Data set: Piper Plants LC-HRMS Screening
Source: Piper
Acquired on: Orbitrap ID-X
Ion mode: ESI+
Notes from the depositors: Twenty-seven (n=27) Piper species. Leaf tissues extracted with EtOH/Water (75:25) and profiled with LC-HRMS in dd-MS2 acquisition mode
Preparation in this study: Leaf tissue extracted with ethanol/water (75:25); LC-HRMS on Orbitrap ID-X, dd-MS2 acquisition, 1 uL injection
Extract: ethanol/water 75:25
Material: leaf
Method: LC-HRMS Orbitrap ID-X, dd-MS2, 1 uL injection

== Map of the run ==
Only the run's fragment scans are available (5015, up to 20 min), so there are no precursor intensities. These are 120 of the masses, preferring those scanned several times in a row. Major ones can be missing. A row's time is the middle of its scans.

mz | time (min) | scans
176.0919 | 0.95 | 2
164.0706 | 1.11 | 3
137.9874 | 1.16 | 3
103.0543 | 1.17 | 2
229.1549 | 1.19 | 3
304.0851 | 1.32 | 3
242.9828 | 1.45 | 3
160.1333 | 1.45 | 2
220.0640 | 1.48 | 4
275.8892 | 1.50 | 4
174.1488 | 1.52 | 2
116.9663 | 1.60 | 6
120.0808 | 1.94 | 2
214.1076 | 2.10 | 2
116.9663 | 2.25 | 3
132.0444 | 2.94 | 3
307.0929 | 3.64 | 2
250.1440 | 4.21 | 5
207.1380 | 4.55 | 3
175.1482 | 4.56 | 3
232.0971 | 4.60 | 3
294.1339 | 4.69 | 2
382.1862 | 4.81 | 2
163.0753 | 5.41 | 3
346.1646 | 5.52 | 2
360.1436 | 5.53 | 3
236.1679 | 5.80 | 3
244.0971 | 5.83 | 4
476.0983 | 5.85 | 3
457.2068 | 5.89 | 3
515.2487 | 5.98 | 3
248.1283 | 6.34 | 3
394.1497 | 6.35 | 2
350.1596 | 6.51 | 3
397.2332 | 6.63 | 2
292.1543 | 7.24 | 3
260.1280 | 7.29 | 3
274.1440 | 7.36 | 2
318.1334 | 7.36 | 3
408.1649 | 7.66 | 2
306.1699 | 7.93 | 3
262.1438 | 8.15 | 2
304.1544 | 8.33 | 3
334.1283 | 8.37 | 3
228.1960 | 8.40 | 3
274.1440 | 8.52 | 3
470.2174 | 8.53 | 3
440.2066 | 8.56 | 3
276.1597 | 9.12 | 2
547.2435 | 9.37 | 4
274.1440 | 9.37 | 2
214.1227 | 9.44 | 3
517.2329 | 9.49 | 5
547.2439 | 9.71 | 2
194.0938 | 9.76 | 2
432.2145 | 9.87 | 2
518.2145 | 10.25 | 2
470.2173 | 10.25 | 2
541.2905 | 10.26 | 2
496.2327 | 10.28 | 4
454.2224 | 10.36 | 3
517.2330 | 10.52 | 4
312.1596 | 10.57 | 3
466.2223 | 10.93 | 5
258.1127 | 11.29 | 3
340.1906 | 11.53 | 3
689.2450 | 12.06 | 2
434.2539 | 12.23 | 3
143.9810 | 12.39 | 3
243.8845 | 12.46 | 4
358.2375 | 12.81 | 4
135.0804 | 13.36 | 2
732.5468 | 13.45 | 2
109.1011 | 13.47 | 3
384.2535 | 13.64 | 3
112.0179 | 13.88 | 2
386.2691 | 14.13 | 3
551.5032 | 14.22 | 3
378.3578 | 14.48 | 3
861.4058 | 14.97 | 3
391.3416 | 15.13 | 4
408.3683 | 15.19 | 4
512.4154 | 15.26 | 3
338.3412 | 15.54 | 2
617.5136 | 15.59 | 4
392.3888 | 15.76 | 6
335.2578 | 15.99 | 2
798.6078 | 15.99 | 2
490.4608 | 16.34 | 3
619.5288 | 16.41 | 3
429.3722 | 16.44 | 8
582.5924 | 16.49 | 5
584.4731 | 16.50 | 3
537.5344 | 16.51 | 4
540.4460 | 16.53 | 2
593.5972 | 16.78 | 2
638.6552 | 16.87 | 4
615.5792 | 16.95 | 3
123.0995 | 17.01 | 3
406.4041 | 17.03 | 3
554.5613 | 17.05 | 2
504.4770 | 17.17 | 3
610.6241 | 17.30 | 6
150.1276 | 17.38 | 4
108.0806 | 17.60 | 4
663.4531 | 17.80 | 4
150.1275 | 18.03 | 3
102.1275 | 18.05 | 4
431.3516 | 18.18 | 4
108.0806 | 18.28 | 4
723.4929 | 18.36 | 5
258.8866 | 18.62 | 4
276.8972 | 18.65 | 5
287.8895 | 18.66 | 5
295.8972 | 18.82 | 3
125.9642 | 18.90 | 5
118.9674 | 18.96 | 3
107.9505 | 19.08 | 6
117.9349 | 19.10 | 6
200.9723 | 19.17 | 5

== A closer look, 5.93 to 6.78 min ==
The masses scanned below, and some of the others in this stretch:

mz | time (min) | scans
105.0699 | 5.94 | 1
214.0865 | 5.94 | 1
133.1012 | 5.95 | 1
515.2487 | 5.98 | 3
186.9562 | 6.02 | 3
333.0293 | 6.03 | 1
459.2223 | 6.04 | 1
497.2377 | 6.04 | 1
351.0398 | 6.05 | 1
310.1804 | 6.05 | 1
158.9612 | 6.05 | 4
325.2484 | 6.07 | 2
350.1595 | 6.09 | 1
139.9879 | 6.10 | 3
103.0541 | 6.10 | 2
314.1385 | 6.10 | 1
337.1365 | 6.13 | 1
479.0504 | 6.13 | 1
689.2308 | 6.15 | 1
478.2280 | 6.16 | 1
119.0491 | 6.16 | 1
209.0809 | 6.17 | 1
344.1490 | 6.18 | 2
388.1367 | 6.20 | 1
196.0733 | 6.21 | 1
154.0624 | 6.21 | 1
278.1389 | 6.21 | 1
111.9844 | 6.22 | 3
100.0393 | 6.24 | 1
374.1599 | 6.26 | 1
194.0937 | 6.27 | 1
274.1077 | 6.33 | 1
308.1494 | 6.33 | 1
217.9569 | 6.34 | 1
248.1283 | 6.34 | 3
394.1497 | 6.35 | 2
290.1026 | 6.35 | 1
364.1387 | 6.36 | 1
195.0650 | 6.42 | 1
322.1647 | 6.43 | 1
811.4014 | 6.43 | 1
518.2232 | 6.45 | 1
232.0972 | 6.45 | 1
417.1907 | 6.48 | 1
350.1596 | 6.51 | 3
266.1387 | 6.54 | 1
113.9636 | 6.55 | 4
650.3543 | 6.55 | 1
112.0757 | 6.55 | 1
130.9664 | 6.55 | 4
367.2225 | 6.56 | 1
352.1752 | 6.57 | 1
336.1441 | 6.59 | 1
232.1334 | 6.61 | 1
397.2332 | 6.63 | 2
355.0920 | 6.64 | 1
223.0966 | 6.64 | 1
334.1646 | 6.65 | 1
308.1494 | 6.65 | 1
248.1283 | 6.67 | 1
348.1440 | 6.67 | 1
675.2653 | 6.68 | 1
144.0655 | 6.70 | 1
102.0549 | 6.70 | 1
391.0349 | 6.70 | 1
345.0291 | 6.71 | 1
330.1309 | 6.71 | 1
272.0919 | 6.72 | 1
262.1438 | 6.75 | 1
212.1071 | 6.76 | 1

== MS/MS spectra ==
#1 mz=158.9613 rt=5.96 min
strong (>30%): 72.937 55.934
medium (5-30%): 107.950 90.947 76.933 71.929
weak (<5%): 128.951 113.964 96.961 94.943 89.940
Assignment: Reads as salt cluster ion. Confidence 0.80.

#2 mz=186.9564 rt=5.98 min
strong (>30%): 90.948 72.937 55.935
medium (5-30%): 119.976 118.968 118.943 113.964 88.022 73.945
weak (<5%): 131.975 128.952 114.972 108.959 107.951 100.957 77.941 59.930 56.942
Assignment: Reads as inorganic or metal-containing ion. Confidence 0.80.

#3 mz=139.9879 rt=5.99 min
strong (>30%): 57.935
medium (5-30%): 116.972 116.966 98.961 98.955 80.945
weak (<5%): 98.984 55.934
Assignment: Reads as inorganic or metal-containing ion. Confidence 0.80.

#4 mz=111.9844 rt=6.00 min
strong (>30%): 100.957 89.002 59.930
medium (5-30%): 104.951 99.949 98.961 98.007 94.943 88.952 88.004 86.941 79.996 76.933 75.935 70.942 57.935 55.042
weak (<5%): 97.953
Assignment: Reads as inorganic or metal-containing ion. Confidence 0.80.

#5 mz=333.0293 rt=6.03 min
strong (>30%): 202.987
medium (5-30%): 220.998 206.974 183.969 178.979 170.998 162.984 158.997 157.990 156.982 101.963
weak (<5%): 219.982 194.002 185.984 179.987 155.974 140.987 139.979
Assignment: Reads as inorganic or metal-containing ion. Confidence 0.80.

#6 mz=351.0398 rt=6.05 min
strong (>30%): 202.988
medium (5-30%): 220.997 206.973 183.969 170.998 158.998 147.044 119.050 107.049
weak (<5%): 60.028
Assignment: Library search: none. Formula candidates: C13H11N4O6S+ 0.51. If right, neutral C13H10N4O6S, [M+H]+. Assuming C13H11N4O6S+: peaks explained: 220.997 C4H5N4O5S+, 170.998 C4H3N4O2S+, 147.044 C9H7O2+, 119.050 C8H7O+, 107.049 C7H7O+.

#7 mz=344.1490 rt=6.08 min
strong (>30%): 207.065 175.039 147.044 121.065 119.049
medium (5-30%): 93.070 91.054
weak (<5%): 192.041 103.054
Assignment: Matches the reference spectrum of N-trans-Sinapoyltyramine. Formula C19H21NO5, ion [M+H]+, structure COc1cc(C=CC(=O)NCCc2ccc(O)cc2)cc(OC)c1O.
Fragment ions:
- 207.065 C11H11O4+ (*C(=O)C=Cc1cc(OC)c(O)c(OC)c1)
- 175.039 C10H7O3+
- 147.044 C9H7O2+ coumaroyl acylium
- 121.065 C8H9O+ (*CCc1ccc(O)cc1)
- 119.049 C8H7O+
- 103.054 C8H7+
- 93.070 C7H9+
- 91.054 C7H7+ benzyl/tropylium

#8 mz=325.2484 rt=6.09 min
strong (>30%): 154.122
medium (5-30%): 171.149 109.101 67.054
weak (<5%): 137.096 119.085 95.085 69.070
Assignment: C18H33N2O3+; most likely C18H32N2O3 as [M+H]+. No structure assigned. Confidence 0.86.
Fragment ions:
- 171.149 C9H19N2O+
- 154.122 C9H16NO+
- 137.096 C9H13O+
- 109.101 C8H13+
- 67.054 C5H7+

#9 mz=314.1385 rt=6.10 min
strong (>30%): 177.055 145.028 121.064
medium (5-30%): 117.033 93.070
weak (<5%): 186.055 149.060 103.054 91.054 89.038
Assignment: feruloyltyramine, C18H19NO4, [M+H]+, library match (level 2). SMILES COc1cc(C=CC(=O)NCCc2ccc(O)cc2)ccc1O.
Fragment ions:
- 177.055 C10H9O3+ feruloyl acylium
- 149.060 C9H9O2+ (*C=Cc1ccc(O)c(OC)c1)
- 145.028 C9H5O2+
- 121.064 C8H9O+ (*CCc1ccc(O)cc1)
- 117.033 C8H5O+
- 103.054 C8H7+
- 93.070 C7H9+
- 91.054 C7H7+ benzyl/tropylium

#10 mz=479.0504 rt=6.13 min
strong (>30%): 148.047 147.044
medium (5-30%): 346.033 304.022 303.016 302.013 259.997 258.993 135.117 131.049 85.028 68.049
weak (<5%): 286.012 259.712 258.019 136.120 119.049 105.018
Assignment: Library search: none. Formula: undetermined. Fragments with one fitting formula: 135.117 C10H15+, 85.028 C4H5O2+, 68.049 C4H6N+.

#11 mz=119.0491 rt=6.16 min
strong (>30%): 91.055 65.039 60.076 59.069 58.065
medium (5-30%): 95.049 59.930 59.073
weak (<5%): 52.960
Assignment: Ion formula C8H7O+; adduct and structure open. Some main peaks are unassigned, so the spectrum may be mixed.

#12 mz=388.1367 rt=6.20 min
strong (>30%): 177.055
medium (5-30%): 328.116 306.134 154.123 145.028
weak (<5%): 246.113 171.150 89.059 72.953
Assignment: Best ion formula, uncertain: C18H23NNaO7+. This ion alone may not settle the call. Confidence 0.85.
Fragment ions:
- 306.134 C16H20NO5+ (loss of C2H3NaO2)
- 246.113 C14H16NO3+
- 177.055 C10H9O3+
- 154.123 C9H16NO+
- 145.028 C9H5O2+

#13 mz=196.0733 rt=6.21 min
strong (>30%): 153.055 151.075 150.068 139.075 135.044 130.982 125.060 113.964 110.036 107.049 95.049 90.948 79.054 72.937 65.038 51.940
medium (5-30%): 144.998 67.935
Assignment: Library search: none. Formula candidates: C6H15NO4P+ 0.35. Losses from the precursor: CH2O2 to 150.068. Fragments with one fitting formula: 153.055 C8H9O3+, 139.075 C8H11O2+, 125.060 C7H9O2+, 107.049 C7H7O+, 95.049 C6H7O+, 79.054 C6H7+, 65.038 C5H5+.

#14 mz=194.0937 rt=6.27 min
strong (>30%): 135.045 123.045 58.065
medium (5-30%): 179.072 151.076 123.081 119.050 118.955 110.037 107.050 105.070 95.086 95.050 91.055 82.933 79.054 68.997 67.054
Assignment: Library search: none. Formula: undetermined. Fragments with one fitting formula: 123.081 C8H11O+, 105.070 C8H9+, 95.086 C7H11+, 95.050 C6H7O+, 91.055 C7H7+, 79.054 C6H7+, 67.054 C5H7+, 58.065 C3H8N+. Commonly read as 91.055 (benzyl or tropylium), though other structures fit.

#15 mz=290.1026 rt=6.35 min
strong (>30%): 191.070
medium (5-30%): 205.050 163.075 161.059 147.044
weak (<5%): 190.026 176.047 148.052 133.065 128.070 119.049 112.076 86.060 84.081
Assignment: Ion formula C15H16NO5+; adduct and structure open. Confidence 0.90.
Fragment ions:
- 205.050 C11H9O4+ (loss of C4H7NO)
- 191.070 C11H11O3+ (loss of C4H5NO2)
- 163.075 C10H11O2+
- 161.059 C10H9O2+
- 147.044 C9H7O2+

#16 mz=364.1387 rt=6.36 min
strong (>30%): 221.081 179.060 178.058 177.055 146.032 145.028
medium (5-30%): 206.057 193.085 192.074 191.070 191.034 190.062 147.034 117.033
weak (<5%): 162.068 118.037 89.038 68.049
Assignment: Best ion formula, uncertain: C18H22NO7+. Confidence 0.62.
Fragment ions:
- 221.081 C12H13O4+
- 193.085 C11H13O3+
- 191.070 C11H11O3+
- 191.034 C10H7O4+
- 190.062 C11H10O3+•
- 177.055 C10H9O3+
- 145.028 C9H5O2+
- 117.033 C8H5O+
- 89.038 C7H5+

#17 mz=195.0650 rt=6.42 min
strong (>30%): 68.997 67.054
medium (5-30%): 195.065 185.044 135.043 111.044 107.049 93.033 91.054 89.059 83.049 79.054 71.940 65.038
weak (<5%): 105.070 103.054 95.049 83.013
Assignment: Ion formula C10H11O4+; adduct and structure open. Confidence 1.00.
Fragment ions:
- 195.065 C10H11O4+ precursor
- 135.043 C8H7O2+ (loss of C2H4O2)
- 111.044 C6H7O2+ (loss of C4H4O2)
- 107.049 C7H7O+ (loss of C3H4O3)
- 105.070 C8H9+ (loss of C2H2O4)
- 103.054 C8H7+ (loss of C2H4O4)
- 95.049 C6H7O+
- 93.033 C6H5O+
- 91.054 C7H7+
- 83.049 C5H7O+
- 83.013 C4H3O2+
- 79.054 C6H7+
- 68.997 C3HO2+
- 67.054 C5H7+
- 65.038 C5H5+

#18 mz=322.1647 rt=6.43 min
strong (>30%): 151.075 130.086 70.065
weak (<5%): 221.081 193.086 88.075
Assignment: Ion formula C17H24NO5+; adduct and structure open. Confidence 0.99.
Fragment ions:
- 151.075 C9H11O2+
- 130.086 C6H12NO2+
- 88.075 C4H10NO+
- 70.065 C4H8N+

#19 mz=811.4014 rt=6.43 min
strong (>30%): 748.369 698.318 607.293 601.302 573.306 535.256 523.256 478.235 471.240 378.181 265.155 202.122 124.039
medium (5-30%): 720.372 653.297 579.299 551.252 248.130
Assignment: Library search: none. Formula: undetermined. Fragments with one fitting formula: 124.039 C6H6NO2+.

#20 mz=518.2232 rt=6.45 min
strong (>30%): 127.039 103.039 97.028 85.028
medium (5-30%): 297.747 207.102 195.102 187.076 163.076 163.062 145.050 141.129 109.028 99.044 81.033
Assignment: C23H36NO12+; most likely C23H32O12 as [M+NH4]+. No structure assigned. Confidence 0.97. Class: Saccharolipids.
Fragment ions:
- 195.102 C11H15O3+
- 187.076 C12H11O2+
- 163.076 C10H11O2+
- 145.050 C6H9O4+
- 127.039 C6H7O3+
- 109.028 C6H5O2+
- 103.039 C4H7O3+
- 99.044 C5H7O2+
- 97.028 C5H5O2+
- 85.028 C4H5O2+
- 81.033 C5H5O+
Structure candidates for C23H32O12 [M+NH4]+, most likely first:
- C=CCc1cc(OC)c(OC2OC(COC(=O)CC(C)(O)CC(=O)O)C(O)C(O)C2O)c(OC)c1 (in silico), p=0.22
- something else, p=0.78

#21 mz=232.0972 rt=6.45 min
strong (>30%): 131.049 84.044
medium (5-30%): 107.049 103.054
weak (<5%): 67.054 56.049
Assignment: Best ion formula, uncertain: C13H14NO3+. This ion alone may not settle the call. Confidence 0.80.
Fragment ions:
- 131.049 C9H7O+
- 107.049 C7H7O+
- 103.054 C8H7+
- 84.044 C4H6NO+

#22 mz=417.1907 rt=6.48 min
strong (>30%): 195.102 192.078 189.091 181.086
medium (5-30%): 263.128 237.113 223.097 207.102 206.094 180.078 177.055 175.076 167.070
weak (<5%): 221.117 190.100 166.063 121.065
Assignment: Ion formula C23H29O7+; adduct and structure open. Confidence 0.97.
Fragment ions:
- 263.128 C15H19O4+
- 223.097 C12H15O4+
- 221.117 C13H17O3+
- 207.102 C12H15O3+
- 195.102 C11H15O3+
- 192.078 C11H12O3+•
- 189.091 C12H13O2+
- 181.086 C10H13O3+
- 177.055 C10H9O3+
- 175.076 C11H11O2+
- 167.070 C9H11O3+
- 121.065 C8H9O+

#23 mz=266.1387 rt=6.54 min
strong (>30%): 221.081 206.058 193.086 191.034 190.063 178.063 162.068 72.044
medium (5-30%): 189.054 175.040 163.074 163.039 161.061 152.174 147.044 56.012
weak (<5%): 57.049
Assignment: Ion formula C14H20NO4+; adduct and structure open. Confidence 1.00.
Fragment ions:
- 221.081 C12H13O4+ (loss of C2H7N)
- 206.058 C11H10O4+•
- 193.086 C11H13O3+ (loss of C3H7NO)
- 190.063 C11H10O3+•
- 189.054 C11H9O3+
- 178.063 C10H10O3+•
- 163.074 C10H11O2+
- 163.039 C9H7O3+
- 162.068 C10H10O2+•
- 147.044 C9H7O2+
- 72.044 C3H6NO+

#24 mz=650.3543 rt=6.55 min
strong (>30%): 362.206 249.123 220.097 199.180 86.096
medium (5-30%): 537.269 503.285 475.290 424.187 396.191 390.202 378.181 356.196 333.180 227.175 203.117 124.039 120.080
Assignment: C35H48N5O7+; most likely C35H47N5O7 as [M+H]+. No structure assigned. Confidence 0.85.
Fragment ions:
- 537.269 C29H37N4O6+
- 503.285 C26H39N4O6+
- 475.290 C25H39N4O5+
- 424.187 C23H26N3O5+
- 396.191 C22H26N3O4+
- 390.202 C20H28N3O5+
- 378.181 C22H24N3O3+
- 362.206 C19H28N3O4+
- 356.196 C20H26N3O3+
- 333.180 C18H25N2O4+
- 249.123 C13H17N2O3+
- 227.175 C12H23N2O2+
- 220.097 C12H14NO3+
- 203.117 C12H15N2O+
- 199.180 C11H23N2O+
- 124.039 C6H6NO2+
- 120.080 C8H10N+
- 86.096 C5H12N+

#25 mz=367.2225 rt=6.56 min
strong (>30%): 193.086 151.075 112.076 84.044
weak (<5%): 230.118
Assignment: C19H31N2O5+ fits the precursor's mass; [M+H]+ of C19H30N2O5. Structure not assigned.
Fragment ions:
- 193.086 C11H13O3+
- 151.075 C9H11O2+
- 112.076 C6H10NO+
- 84.044 C4H6NO+

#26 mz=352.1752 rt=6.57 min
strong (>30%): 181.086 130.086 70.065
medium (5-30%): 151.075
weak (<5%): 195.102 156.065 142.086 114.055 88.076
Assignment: Ion formula C18H26NO6+; adduct and structure open. Confidence 1.00.
Fragment ions:
- 181.086 C10H13O3+
- 151.075 C9H11O2+
- 130.086 C6H12NO2+
- 114.055 C5H8NO2+
- 70.065 C4H8N+

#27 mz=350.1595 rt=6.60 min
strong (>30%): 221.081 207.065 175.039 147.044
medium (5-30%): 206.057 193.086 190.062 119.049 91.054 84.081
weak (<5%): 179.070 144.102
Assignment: Ion formula C18H24NO6+; adduct and structure open. Confidence 0.98.
Fragment ions:
- 221.081 C12H13O4+
- 207.065 C11H11O4+
- 193.086 C11H13O3+
- 175.039 C10H7O3+
- 147.044 C9H7O2+
- 119.049 C8H7O+
- 91.054 C7H7+
- 84.081 C5H10N+

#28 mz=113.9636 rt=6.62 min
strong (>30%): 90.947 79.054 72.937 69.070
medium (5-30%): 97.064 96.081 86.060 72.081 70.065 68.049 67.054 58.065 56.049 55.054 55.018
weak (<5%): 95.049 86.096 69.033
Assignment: Probably not a sample metabolite as such: iron adduct ion, FeC2H4NO+. This scan alone may not settle the call. Confidence 0.95.

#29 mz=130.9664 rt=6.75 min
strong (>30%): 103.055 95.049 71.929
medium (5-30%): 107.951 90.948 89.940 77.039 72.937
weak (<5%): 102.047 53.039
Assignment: Reads as inorganic or metal-containing ion. This scan alone may not settle the call. Confidence 0.78.

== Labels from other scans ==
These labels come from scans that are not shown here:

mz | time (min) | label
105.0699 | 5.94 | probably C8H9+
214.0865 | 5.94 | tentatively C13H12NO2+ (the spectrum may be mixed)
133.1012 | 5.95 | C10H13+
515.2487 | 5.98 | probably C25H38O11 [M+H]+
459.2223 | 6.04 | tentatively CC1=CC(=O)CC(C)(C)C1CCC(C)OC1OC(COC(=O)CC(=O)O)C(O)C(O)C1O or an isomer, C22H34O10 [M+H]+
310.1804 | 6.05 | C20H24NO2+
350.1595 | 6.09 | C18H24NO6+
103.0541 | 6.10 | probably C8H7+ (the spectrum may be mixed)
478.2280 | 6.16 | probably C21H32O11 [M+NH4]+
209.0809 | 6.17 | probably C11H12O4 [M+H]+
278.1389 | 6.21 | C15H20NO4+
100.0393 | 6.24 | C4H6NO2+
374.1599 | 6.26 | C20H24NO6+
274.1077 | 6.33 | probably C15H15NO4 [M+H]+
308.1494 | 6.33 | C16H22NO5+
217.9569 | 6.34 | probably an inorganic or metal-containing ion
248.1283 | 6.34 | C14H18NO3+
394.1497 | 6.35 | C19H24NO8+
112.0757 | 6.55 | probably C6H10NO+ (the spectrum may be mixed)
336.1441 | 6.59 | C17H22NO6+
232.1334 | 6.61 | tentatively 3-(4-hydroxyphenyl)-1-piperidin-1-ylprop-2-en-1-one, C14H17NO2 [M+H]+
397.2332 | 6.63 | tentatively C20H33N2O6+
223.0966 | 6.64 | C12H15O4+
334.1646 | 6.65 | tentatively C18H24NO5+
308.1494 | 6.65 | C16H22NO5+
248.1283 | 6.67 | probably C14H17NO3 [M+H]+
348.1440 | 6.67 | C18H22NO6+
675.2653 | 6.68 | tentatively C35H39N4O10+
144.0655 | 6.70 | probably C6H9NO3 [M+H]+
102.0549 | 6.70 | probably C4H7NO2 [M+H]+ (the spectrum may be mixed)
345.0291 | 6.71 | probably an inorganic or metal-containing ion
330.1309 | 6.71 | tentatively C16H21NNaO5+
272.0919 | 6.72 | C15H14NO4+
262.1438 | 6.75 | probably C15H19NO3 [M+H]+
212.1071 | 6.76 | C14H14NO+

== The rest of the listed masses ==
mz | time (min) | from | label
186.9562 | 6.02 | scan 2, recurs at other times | probably an inorganic or metal-containing ion (perhaps background, or a peak's tail)
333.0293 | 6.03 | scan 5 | probably an inorganic or metal-containing ion
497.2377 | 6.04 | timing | probably [M+H-H2O]+ of the molecule that gives 515.2487 (C25H38O11)
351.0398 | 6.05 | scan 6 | not assigned
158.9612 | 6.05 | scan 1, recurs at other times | probably a salt cluster ion (perhaps background, or a peak's tail)
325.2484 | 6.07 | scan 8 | probably C18H32N2O3 [M+H]+
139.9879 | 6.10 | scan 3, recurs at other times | probably an inorganic or metal-containing ion (perhaps background, or a peak's tail)
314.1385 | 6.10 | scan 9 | putatively feruloyltyramine, C18H19NO4 [M+H]+
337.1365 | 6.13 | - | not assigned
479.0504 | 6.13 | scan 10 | not assigned
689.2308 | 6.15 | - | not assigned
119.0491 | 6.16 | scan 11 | probably C8H7O+ (the spectrum may be mixed)
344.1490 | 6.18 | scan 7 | putatively N-trans-Sinapoyltyramine, C19H21NO5 [M+H]+
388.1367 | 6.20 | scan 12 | tentatively C18H23NNaO7+
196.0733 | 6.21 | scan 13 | not assigned
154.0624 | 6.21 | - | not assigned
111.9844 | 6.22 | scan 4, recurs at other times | probably an inorganic or metal-containing ion (perhaps background, or a peak's tail)
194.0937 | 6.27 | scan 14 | not assigned
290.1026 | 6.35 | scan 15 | C15H16NO5+
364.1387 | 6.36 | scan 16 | tentatively C18H22NO7+
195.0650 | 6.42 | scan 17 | C10H11O4+
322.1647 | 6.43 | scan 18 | C17H24NO5+
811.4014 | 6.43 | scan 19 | not assigned
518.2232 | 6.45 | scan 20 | probably C23H32O12 [M+NH4]+
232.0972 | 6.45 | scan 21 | tentatively C13H14NO3+
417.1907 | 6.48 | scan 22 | C23H29O7+
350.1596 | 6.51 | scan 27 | C18H24NO6+
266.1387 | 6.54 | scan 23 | C14H20NO4+
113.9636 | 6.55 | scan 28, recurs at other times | probably an iron adduct ion (perhaps background, or a peak's tail)
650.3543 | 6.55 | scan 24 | probably C35H47N5O7 [M+H]+
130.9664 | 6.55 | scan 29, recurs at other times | probably an inorganic or metal-containing ion (perhaps background, or a peak's tail)
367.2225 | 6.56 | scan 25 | probably C19H30N2O5 [M+H]+
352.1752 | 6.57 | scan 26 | C18H26NO6+
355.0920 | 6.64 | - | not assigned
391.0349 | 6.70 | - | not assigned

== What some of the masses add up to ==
- At 5.98 min, 2 masses probably come from one molecule, C25H38O11: 515.2487 [M+H]+ and 497.2377 [M+H-H2O]+.